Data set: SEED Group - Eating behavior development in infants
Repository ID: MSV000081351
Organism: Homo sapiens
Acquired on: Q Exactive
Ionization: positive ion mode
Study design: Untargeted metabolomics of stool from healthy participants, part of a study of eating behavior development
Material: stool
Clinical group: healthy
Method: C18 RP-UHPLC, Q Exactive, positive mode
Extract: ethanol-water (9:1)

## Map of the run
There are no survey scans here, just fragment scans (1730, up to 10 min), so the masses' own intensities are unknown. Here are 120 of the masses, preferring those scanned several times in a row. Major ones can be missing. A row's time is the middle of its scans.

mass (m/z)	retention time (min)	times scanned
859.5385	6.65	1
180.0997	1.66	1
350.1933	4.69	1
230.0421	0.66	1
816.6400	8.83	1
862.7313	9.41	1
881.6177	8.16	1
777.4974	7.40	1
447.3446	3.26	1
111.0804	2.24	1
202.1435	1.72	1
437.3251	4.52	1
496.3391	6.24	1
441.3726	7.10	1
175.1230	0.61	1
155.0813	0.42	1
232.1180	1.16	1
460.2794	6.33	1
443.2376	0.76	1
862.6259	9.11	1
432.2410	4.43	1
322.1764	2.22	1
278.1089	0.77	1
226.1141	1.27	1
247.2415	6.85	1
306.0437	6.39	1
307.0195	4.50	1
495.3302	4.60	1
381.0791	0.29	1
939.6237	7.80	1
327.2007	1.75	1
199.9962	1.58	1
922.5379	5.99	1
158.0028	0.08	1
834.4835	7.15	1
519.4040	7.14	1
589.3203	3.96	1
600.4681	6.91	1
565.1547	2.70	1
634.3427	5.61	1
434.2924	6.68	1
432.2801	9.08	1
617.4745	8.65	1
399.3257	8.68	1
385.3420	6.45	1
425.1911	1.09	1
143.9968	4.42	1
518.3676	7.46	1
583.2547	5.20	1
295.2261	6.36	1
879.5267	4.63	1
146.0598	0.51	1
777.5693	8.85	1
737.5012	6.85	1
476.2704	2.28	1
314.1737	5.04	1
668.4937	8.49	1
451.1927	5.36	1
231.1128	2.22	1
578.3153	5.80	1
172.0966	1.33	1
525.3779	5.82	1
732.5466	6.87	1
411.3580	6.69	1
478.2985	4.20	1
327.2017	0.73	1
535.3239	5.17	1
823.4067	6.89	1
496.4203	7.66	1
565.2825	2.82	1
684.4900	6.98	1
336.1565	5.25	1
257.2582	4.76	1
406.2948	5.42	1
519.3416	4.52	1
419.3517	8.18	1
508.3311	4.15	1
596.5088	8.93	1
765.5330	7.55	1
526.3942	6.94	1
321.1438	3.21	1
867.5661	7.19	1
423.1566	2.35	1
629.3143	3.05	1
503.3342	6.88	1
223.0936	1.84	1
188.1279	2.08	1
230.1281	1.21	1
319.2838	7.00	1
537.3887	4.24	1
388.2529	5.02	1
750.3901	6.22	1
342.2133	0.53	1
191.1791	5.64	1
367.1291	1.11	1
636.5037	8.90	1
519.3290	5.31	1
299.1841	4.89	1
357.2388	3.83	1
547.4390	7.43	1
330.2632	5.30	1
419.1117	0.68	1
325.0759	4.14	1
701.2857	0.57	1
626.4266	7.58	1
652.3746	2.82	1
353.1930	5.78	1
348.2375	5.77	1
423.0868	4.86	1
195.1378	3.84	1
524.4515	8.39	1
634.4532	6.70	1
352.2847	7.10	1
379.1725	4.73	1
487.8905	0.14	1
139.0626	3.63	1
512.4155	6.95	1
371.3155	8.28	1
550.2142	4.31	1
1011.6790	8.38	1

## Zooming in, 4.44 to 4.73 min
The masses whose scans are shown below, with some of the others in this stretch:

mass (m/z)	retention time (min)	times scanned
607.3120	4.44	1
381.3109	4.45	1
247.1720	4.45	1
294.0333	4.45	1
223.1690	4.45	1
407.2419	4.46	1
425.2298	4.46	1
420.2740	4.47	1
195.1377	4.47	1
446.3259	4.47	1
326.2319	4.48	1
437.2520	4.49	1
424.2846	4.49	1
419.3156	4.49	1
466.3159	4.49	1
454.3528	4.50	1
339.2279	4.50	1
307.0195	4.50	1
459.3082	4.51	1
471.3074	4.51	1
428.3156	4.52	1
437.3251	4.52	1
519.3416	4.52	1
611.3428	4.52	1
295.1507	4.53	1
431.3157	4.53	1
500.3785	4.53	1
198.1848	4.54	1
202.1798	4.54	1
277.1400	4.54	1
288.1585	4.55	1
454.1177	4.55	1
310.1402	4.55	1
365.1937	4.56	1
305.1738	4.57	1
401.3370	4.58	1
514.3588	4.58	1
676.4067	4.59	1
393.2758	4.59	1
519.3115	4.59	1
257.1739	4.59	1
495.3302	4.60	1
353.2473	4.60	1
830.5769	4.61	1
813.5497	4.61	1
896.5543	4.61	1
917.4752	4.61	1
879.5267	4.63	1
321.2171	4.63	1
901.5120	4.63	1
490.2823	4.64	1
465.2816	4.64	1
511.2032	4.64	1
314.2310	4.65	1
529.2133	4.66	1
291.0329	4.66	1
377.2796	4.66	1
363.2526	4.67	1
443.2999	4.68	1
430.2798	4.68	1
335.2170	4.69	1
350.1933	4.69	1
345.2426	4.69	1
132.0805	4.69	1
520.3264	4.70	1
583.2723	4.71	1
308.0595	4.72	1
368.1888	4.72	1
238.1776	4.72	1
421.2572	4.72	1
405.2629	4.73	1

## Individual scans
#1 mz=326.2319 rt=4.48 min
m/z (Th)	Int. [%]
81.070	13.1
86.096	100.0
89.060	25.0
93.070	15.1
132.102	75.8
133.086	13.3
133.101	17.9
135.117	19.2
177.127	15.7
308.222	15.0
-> Level 3: related to the [M+H]+ ion of JA-L-Ile, CCC=CCC1C(=O)CCC1CC(=O)NC(C(=O)O)C(C)CC, with +H2 (+2.0157 Da). (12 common, 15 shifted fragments) That gives C18H31NO4 ([M+H]+). The formula is firmer than the structure.
Annotated peaks:
81.070 C6H9+
86.096 C5H12N+
93.070 C7H9+
132.102 C6H14NO2+
135.117 C10H15+
177.127 C12H17O+
308.222 C18H30NO3+

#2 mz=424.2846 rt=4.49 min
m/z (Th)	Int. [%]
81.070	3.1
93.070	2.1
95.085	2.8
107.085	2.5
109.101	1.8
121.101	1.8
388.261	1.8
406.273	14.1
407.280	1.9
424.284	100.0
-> Tentative composition C27H38NO3+. Confidence 0.70.
Annotated peaks:
81.070 C6H9+
93.070 C7H9+
95.085 C7H11+
107.085 C8H11+
109.101 C8H13+
406.273 C27H36NO2+
407.280 C27H37NO2+•
424.284 C27H38NO3+ precursor

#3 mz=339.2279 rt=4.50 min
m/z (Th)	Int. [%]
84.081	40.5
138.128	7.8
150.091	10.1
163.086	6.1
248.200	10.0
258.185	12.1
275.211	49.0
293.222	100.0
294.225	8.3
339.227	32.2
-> C18H31N2O4+; most likely C18H30N2O4 as [M+H]+. No structure assigned. Confidence 0.75.
Annotated peaks:
84.081 C5H10N+
138.128 C9H16N+
150.091 C9H12NO+
163.086 C9H11N2O+
248.200 C16H26NO+
258.185 C17H24NO+
275.211 C17H27N2O+
293.222 C17H29N2O2+
339.227 C18H31N2O4+ precursor

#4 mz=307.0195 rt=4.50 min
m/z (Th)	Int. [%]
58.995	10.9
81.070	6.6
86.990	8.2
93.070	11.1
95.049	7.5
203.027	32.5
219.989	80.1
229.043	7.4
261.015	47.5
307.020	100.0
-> Tentatively O=C(O)C1CSC(c2csc(-c3ccccc3O)n2)=N1 (C13H10N2O3S2, [M+H]+). Confidence 0.51. Class: Carboxylic acids and derivatives.
Annotated peaks:
58.995 C2H3S+
86.990 C3H3OS+
95.049 C6H7O+
203.027 C10H7N2OS+
219.989 C10H6NOS2+
229.043 C12H9N2OS+
261.015 C12H9N2OS2+
307.020 C13H11N2O3S2+ precursor
Structure candidates for C13H10N2O3S2 [M+H]+, most likely first:
51% O=C(O)C1CSC(c2csc(-c3ccccc3O)n2)=N1
6% C=COc1ccc2nc(C3=NC(C(=O)O)CS3)sc2c1
3% O=C(O)C1CSC(C=Cc2nc3ccc(O)cc3s2)=N1
40% not listed

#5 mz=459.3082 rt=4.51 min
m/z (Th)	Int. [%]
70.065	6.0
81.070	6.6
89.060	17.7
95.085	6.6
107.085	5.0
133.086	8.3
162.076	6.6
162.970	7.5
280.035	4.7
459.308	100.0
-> Low-mass fragments fit 107.085 C8H11+, 95.085 C7H11+, 89.060 C4H9O2+, 81.070 C6H9+, 70.065 C4H8N+. Possible markers: 89.060 (polyethylene glycol unit), 70.065 (proline immonium). Formula: undetermined. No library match.

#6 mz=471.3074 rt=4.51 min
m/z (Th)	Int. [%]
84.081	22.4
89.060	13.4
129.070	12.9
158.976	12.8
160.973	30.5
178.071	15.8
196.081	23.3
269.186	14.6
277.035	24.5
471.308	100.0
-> Low-mass fragments fit 129.070 C10H9+, 89.060 C4H9O2+, 84.081 C5H10N+. Possible markers: 89.060 (polyethylene glycol unit), 84.081 (lysine or pipecolate immonium). Formula: undetermined. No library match.

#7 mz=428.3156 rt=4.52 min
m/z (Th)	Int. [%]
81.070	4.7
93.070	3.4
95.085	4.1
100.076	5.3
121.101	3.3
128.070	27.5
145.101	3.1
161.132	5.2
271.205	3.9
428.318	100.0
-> The ion is C27H42NO3+. Confidence 1.00.
Annotated peaks:
81.070 C6H9+
93.070 C7H9+
95.085 C7H11+
100.076 C5H10NO+
128.070 C6H10NO2+
145.101 C11H13+
161.132 C12H17+
271.205 C19H27O+
428.318 C27H42NO3+ precursor

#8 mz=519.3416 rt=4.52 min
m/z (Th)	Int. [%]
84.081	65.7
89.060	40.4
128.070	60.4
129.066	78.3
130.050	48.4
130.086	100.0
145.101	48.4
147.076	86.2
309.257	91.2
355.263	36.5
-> C29H47N2O6+; most likely C29H46N2O6 as [M+H]+. No structure assigned. Confidence 0.83. Class: Steroids and steroid derivatives.
Annotated peaks:
84.081 C5H10N+
128.070 C6H10NO2+
129.066 C5H9N2O2+
130.050 C5H8NO3+
130.086 C6H12NO2+
145.101 C11H13+
147.076 C5H11N2O3+
309.257 C23H33+
355.263 C24H35O2+
Structure candidates for C29H46N2O6 [M+H]+, most likely first:
19% CC(CCC(=O)NC(CCC(N)=O)C(=O)O)C1CCC2C3CCC4CC(O)CCC4(C)C3CC(=O)C12C (in silico)
81% not listed

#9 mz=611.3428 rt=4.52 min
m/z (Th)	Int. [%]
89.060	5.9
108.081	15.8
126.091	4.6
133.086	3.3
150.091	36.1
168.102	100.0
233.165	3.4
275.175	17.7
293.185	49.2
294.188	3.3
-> Tentative composition C33H47N4O7+. Confidence 0.85. Class: Tetrapyrroles and derivatives.
Annotated peaks:
108.081 C7H10N+
126.091 C7H12NO+
150.091 C9H12NO+
168.102 C9H14NO2+
275.175 C16H23N2O2+
293.185 C16H25N2O3+

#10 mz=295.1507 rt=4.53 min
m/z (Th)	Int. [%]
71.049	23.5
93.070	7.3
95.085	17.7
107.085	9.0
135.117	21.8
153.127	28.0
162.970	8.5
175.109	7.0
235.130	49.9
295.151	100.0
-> C14H24NaO5+; most likely C14H24O5 as [M+Na]+. No structure assigned. This scan alone may not settle the call. Confidence 0.84.
Annotated peaks:
71.049 C4H7O+
93.070 C7H9+
95.085 C7H11+
107.085 C8H11+
135.117 C10H15+
153.127 C10H17O+
175.109 C10H16NaO+
235.130 C12H20NaO3+
295.151 C14H24NaO5+ precursor

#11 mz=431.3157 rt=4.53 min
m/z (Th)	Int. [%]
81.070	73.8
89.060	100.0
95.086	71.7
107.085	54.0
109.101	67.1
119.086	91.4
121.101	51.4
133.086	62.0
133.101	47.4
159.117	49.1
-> Low-mass fragments fit 159.117 C12H15+, 119.086 C9H11+, 109.101 C8H13+, 107.085 C8H11+, 95.086 C7H11+, 89.060 C4H9O2+, 81.070 C6H9+. Possible markers: 89.060 (polyethylene glycol unit). Formula: undetermined. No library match.

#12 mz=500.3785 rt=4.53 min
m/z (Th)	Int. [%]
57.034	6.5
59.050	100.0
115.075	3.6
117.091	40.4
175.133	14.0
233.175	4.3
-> Likely PPG (8), CC(O)COC(C)COC(C)COC(C)COC(C)COC(C)COC(C)COC(C)CO (C24H50O9, [M+NH4]+). Confidence 0.72. Class: Organooxygen compounds.
Annotated peaks:
57.034 C3H5O+
59.050 C3H7O+
117.091 C6H13O2+
175.133 C9H19O3+
233.175 C12H25O4+
Structure candidates for C24H50O9 [M+NH4]+, most likely first:
72% PPG (8), CC(O)COC(C)COC(C)COC(C)COC(C)COC(C)COC(C)COC(C)CO
6% CC(O)COC(C)COC(C)COC(C)COCC(C)OCC(C)OCC(C)OCC(C)O
22% not listed

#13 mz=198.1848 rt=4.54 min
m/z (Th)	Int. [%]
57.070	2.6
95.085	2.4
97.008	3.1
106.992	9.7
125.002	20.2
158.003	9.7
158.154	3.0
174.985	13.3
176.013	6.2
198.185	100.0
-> Tentative composition C12H24NO+.

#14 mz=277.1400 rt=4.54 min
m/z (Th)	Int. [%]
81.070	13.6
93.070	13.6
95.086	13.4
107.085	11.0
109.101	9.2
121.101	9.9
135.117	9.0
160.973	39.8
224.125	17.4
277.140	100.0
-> Low-mass fragments fit 135.117 C10H15+, 109.101 C8H13+, 107.085 C8H11+, 95.086 C7H11+, 93.070 C7H9+, 81.070 C6H9+. Formula: undetermined. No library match.

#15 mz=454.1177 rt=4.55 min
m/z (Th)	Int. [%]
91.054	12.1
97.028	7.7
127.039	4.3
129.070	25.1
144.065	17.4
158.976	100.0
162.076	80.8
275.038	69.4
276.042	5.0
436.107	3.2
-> C22H26Cl2NO5+; most likely C22H25Cl2NO5 as [M+H]+. No structure assigned. Confidence 0.96.
Annotated peaks:
91.054 C7H7+
97.028 C5H5O2+
127.039 C6H7O3+
129.070 C10H9+
144.065 C6H10NO3+
158.976 C7H5Cl2+
162.076 C6H12NO4+
275.038 C16H13Cl2+
Structure candidates for C22H25Cl2NO5 [M+H]+, most likely first:
11% OCC1OC(NC2CCC(c3ccc(Cl)c(Cl)c3)c3ccccc32)C(O)C(O)C1O
4% O=C(CNC1CCC(c2ccc(Cl)c(Cl)c2)c2ccccc21)C(O)C(O)C(O)CO (in silico)
85% not listed

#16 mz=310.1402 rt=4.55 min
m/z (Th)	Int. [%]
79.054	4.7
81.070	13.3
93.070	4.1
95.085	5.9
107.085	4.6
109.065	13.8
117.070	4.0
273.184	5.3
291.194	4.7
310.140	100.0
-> [M+Na]+ of C17H21NO3; a weak lead is Feruperin, COc1cc(C=CC=CC(=O)N2CCCCC2)ccc1O or something close to it. Another ion of the same compound would help confirm this. Confidence 0.58.
Annotated peaks:
79.054 C6H7+
81.070 C6H9+
93.070 C7H9+
95.085 C7H11+
107.085 C8H11+
109.065 C7H9O+
117.070 C9H9+
310.140 C17H21NNaO3+ precursor

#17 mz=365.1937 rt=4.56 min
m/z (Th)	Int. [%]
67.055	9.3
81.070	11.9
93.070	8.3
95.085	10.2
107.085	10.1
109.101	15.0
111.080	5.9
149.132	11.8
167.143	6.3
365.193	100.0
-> Low-mass fragments fit 167.143 C11H19O+, 149.132 C11H17+, 111.080 C7H11O+, 109.101 C8H13+, 107.085 C8H11+, 95.085 C7H11+, 93.070 C7H9+, 81.070 C6H9+, 67.055 C5H7+. Formula: undetermined. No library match.

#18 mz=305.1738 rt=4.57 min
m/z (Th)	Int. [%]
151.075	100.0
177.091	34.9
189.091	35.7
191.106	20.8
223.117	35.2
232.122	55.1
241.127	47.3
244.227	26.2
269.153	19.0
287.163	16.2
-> The ion is C18H25O4+. Confidence 1.00.
Annotated peaks:
151.075 C9H11O2+
177.091 C11H13O2+
189.091 C12H13O2+
191.106 C12H15O2+
269.153 C18H21O2+

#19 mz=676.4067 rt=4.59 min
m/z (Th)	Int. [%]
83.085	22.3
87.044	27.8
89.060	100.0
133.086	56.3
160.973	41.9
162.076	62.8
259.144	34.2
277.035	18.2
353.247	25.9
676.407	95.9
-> Low-mass fragments fit 89.060 C4H9O2+, 87.044 C4H7O2+, 83.085 C6H11+. Possible markers: 89.060 (polyethylene glycol unit). Formula: undetermined. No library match.

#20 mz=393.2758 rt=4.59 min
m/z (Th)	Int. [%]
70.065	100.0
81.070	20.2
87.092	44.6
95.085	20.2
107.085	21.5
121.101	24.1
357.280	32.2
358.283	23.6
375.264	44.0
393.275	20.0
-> C22H37N2O4+; most likely C22H36N2O4 as [M+H]+. No structure assigned. Confidence 0.81.
Annotated peaks:
70.065 C4H8N+
81.070 C6H9+
87.092 C4H11N2+
95.085 C7H11+
107.085 C8H11+
375.264 C22H35N2O3+
393.275 C22H37N2O4+ precursor

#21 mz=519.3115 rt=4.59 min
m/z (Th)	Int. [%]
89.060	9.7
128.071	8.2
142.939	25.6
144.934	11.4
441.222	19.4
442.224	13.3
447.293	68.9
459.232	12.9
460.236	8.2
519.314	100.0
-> Tentative composition C24H48NaO10+. This scan alone may not settle the call.

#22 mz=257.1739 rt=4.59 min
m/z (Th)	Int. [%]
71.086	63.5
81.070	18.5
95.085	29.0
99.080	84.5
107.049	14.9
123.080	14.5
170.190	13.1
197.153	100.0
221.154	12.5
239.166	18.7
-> The ion is C14H25O4+. Confidence 0.99.
Annotated peaks:
71.086 C5H11+
81.070 C6H9+
95.085 C7H11+
99.080 C6H11O+
107.049 C7H7O+
123.080 C8H11O+
197.153 C12H21O2+
221.154 C14H21O2+

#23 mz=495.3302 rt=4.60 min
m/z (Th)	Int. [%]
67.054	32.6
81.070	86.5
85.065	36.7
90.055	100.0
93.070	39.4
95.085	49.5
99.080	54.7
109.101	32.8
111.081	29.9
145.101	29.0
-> C28H47O7+; most likely C28H46O7 as [M+H]+. No structure assigned. Confidence 0.84.
Annotated peaks:
67.054 C5H7+
81.070 C6H9+
85.065 C5H9O+
93.070 C7H9+
95.085 C7H11+
99.080 C6H11O+
109.101 C8H13+
111.081 C7H11O+
145.101 C11H13+

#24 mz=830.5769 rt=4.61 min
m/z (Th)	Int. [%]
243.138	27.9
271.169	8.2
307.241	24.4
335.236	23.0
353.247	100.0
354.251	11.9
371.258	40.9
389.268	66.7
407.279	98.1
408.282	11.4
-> [2M+NH4]+ of C24H38O5; a weak lead is CC(CCC(=O)O)C1CCC2C3C(=O)C(O)C4CC(O)CCC4(C)C3CCC12C or something close to it. Confidence 0.66. Class: Steroids and steroid derivatives. Another ion of the same compound would help confirm this.
Annotated peaks:
243.138 C16H19O2+
271.169 C18H23O2+
307.241 C23H31+
335.236 C24H31O+
353.247 C24H33O2+
371.258 C24H35O3+
389.268 C24H37O4+
407.279 C24H39O5+

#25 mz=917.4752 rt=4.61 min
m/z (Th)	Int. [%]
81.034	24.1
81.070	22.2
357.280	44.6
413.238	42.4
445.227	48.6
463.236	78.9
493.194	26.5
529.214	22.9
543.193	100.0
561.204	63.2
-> Low-mass fragments fit 81.070 C6H9+, 81.034 C5H5O+. Formula: undetermined. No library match.

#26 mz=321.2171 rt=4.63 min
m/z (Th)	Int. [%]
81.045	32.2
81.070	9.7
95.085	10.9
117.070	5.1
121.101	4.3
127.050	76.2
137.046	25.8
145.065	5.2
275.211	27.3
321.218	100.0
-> Tentative composition C18H29N2O3+. Confidence 0.57.
Annotated peaks:
81.045 C4H5N2+
81.070 C6H9+
95.085 C7H11+
117.070 C9H9+
127.050 C5H7N2O2+
145.065 C10H9O+
275.211 C17H27N2O+
321.218 C18H29N2O3+ precursor

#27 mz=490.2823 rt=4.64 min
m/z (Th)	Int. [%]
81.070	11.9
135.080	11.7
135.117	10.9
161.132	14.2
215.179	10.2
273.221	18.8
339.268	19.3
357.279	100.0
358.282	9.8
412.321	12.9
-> The ion is C24H44NO7S+.

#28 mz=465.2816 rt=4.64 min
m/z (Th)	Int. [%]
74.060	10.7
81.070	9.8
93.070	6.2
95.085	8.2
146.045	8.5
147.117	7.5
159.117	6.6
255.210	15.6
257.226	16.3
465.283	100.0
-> Low-mass fragments fit 159.117 C12H15+, 147.117 C11H15+, 95.085 C7H11+, 93.070 C7H9+, 81.070 C6H9+, 74.060 C3H8NO+. Formula: undetermined. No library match.

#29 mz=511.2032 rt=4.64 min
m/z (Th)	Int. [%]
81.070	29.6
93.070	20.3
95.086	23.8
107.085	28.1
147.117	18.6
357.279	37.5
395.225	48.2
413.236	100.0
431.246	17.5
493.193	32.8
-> Neutral losses: H2O to 493.193, SO3 to 431.246. Low-mass fragments fit 147.117 C11H15+, 107.085 C8H11+, 95.086 C7H11+, 93.070 C7H9+, 81.070 C6H9+. Formula: undetermined. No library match.

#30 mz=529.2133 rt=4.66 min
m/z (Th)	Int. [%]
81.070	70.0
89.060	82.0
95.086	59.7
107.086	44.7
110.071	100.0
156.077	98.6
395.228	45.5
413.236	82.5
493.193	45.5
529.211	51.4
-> Neutral losses: 2 H2O to 493.193. Low-mass fragments fit 156.077 C6H10N3O2+, 110.071 C5H8N3+, 107.086 C8H11+, 95.086 C7H11+, 89.060 C4H9O2+, 81.070 C6H9+. Possible markers: 110.071 (histidine immonium), 89.060 (polyethylene glycol unit). Formula: undetermined. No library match.

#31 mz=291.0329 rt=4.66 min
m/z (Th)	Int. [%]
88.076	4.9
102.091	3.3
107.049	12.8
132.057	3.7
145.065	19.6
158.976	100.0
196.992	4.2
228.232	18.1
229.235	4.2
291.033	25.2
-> Tentative composition C16H13Cl2O+. Confidence 0.89.
Annotated peaks:
107.049 C7H7O+
145.065 C10H9O+
158.976 C7H5Cl2+
196.992 C10H7Cl2+
291.033 C16H13Cl2O+ precursor

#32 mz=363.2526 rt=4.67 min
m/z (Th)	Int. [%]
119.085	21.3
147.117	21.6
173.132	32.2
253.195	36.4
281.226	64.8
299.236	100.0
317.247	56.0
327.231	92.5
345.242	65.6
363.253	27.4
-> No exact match. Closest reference: Hecogenin, CC1CCC2(OC1)OC1CC3C4CCC5CC(O)CCC5(C)C4CC(=O)C3(C)C1C2C ([M+H]+ 431.3156), shifted by -68.0626 (-C5H8). (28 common, 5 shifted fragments) That gives C22H34O4 ([M+H]+). The formula is firmer than the structure.
Annotated peaks:
119.085 C9H11+
147.117 C11H15+
173.132 C13H17+
281.226 C21H29+
299.236 C21H31O+
317.247 C21H33O2+
327.231 C22H31O2+
345.242 C22H33O3+
363.253 C22H35O4+ precursor

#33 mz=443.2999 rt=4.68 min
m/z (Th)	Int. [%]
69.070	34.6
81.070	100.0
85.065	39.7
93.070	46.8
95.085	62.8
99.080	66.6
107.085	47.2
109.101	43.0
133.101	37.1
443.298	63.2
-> Tentative composition C24H43O7+. This scan alone may not settle the call. Confidence 0.67.
Annotated peaks:
69.070 C5H9+
81.070 C6H9+
85.065 C5H9O+
93.070 C7H9+
95.085 C7H11+
99.080 C6H11O+
107.085 C8H11+
109.101 C8H13+
443.298 C24H43O7+ precursor
Structure candidates for C24H42O7 [M+H]+, most likely first:
17% Ascorbyl stearate, CCCCCCCCCCCCCCCCCC(=O)OCC(O)C1OC(=O)C(O)=C1O
83% not listed

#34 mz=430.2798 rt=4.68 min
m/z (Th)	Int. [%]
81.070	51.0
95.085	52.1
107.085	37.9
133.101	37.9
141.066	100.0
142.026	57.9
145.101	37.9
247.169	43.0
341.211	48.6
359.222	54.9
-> C22H40NO7+; most likely C22H36O7 as [M+NH4]+. No structure assigned. Confidence 0.90.
Annotated peaks:
81.070 C6H9+
95.085 C7H11+
107.085 C8H11+
142.026 C6H6O4+•
145.101 C11H13+
341.211 C22H29O3+
359.222 C22H31O4+

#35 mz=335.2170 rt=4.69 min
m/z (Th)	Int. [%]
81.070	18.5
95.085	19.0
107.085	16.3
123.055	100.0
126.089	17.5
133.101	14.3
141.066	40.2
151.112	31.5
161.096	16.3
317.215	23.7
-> Low-mass fragments fit 151.112 C10H15O+, 123.055 C6H7N2O+, 107.085 C8H11+, 95.085 C7H11+, 81.070 C6H9+. Formula candidates: C15H31N2O6+, score 0.37. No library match.

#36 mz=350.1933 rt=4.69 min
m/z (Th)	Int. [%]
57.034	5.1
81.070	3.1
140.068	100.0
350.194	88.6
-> Tentative composition C17H29NNaO5+. Another ion of the same compound would help confirm this. Confidence 0.75.
Annotated peaks:
57.034 C3H5O+
140.068 C5H11NNaO2+
350.194 C17H29NNaO5+ precursor

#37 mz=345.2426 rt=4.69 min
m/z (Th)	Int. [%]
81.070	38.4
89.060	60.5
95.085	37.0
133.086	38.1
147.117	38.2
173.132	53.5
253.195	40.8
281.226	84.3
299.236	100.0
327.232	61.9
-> Comes out with scan 32, and the two masses fit one molecule, C22H34O4, as [M+H]+ there and [M+H-H2O]+ here. So this ion is probably C22H33O3+.
Annotated peaks:
81.070 C6H9+
95.085 C7H11+
147.117 C11H15+
173.132 C13H17+
253.195 C19H25+
281.226 C21H29+
299.236 C21H31O+
327.232 C22H31O2+

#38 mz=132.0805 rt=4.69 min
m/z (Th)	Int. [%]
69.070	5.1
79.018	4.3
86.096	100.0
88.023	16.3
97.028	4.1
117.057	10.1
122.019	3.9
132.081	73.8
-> The ion is C9H10N+. Much of the strong signal is not assigned to this ion.

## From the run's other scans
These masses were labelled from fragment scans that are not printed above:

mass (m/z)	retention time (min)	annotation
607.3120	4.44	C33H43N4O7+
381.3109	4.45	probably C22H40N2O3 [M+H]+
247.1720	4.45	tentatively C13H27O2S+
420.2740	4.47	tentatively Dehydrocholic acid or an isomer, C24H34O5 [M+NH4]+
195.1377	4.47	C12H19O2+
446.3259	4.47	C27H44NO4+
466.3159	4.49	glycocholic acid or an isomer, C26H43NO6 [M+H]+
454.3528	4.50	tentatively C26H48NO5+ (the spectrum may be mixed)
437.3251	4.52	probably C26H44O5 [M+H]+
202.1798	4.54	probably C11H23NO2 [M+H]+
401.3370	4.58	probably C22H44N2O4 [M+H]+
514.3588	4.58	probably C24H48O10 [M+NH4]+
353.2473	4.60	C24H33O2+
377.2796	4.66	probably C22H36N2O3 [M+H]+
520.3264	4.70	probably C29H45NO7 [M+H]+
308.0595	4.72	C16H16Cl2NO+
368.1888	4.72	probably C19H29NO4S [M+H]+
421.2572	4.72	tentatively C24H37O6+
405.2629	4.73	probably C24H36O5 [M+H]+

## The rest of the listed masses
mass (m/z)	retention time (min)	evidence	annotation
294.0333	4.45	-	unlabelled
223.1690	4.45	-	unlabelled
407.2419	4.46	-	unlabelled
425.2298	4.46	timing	probably [M+Na]+ of the molecule that gives 420.2740 (tentatively Dehydrocholic acid or an isomer)
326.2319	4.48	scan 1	probably C18H31NO4 [M+H]+
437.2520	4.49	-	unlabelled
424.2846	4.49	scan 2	tentatively C27H38NO3+
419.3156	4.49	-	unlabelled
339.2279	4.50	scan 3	probably C18H30N2O4 [M+H]+
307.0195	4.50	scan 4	tentatively O=C(O)C1CSC(c2csc(-c3ccccc3O)n2)=N1, C13H10N2O3S2 [M+H]+
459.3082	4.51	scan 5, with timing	probably [M+Na]+ of the molecule that gives 437.3251 (C26H44O5)
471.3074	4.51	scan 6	unlabelled
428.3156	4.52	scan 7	C27H42NO3+
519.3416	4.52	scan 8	probably C29H46N2O6 [M+H]+
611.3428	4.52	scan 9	tentatively C33H47N4O7+
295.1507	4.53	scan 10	probably C14H24O5 [M+Na]+
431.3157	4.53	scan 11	unlabelled
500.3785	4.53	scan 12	likely PPG (8), C24H50O9 [M+NH4]+, usually a lab contaminant
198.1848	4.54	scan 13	tentatively C12H24NO+
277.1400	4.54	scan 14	unlabelled
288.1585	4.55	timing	probably [M+H]+ of the molecule that gives 310.1402 (tentatively Feruperin or an isomer)
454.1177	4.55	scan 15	probably C22H25Cl2NO5 [M+H]+
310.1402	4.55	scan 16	tentatively Feruperin or an isomer, C17H21NO3 [M+Na]+
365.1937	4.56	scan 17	unlabelled
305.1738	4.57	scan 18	C18H25O4+
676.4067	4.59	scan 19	unlabelled
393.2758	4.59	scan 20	probably C22H36N2O4 [M+H]+
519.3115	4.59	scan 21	tentatively C24H48NaO10+
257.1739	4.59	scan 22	C14H25O4+
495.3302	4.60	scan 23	probably C28H46O7 [M+H]+
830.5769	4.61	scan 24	tentatively CC(CCC(=O)O)C1CCC2C3C(=O)C(O)C4CC(O)CCC4(C)C3CCC12C or an isomer, C24H38O5 [2M+NH4]+
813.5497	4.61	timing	probably [2M+H]+ of the molecule that gives 830.5769 (C24H38O5)
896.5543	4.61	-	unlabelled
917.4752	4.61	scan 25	unlabelled
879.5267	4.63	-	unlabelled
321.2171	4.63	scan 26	tentatively C18H29N2O3+
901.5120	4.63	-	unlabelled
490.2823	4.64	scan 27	probably C24H44NO7S+
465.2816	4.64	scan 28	unlabelled
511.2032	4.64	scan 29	unlabelled
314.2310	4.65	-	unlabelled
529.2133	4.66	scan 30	unlabelled
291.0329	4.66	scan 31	tentatively C16H13Cl2O+
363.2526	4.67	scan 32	probably C22H34O4 [M+H]+
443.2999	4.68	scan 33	tentatively C24H43O7+
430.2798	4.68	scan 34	probably C22H36O7 [M+NH4]+
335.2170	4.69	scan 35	unlabelled
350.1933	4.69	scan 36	tentatively C17H29NNaO5+
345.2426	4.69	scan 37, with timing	probably [M+H-H2O]+ of the molecule that gives 363.2526 (C22H34O4)
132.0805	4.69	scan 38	probably C9H10N+ (the spectrum may be mixed)
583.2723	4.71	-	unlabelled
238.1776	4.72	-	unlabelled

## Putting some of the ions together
- At 4.47 min, 2 masses probably come from one molecule, tentatively Dehydrocholic acid or an isomer (C24H34O5): 420.2740 [M+NH4]+ and 425.2298 [M+Na]+.
- At 4.52 min, 2 masses probably come from one molecule, C26H44O5: 437.3251 [M+H]+ and 459.3082 [M+Na]+.
- At 4.55 min, 2 masses probably come from one molecule, tentatively Feruperin or an isomer (C17H21NO3): 310.1402 [M+Na]+ and 288.1585 [M+H]+.
- At 4.61 min, 2 masses probably come from one molecule, tentatively CC(CCC(=O)O)C1CCC2C3C(=O)C(O)C4CC(O)CCC4(C)C3CCC12C or an isomer (C24H38O5): 830.5769 [2M+NH4]+ and 813.5497 [2M+H]+.
- At 4.67 min, 2 masses probably come from one molecule, C22H34O4: 363.2526 [M+H]+ and 345.2426 [M+H-H2O]+.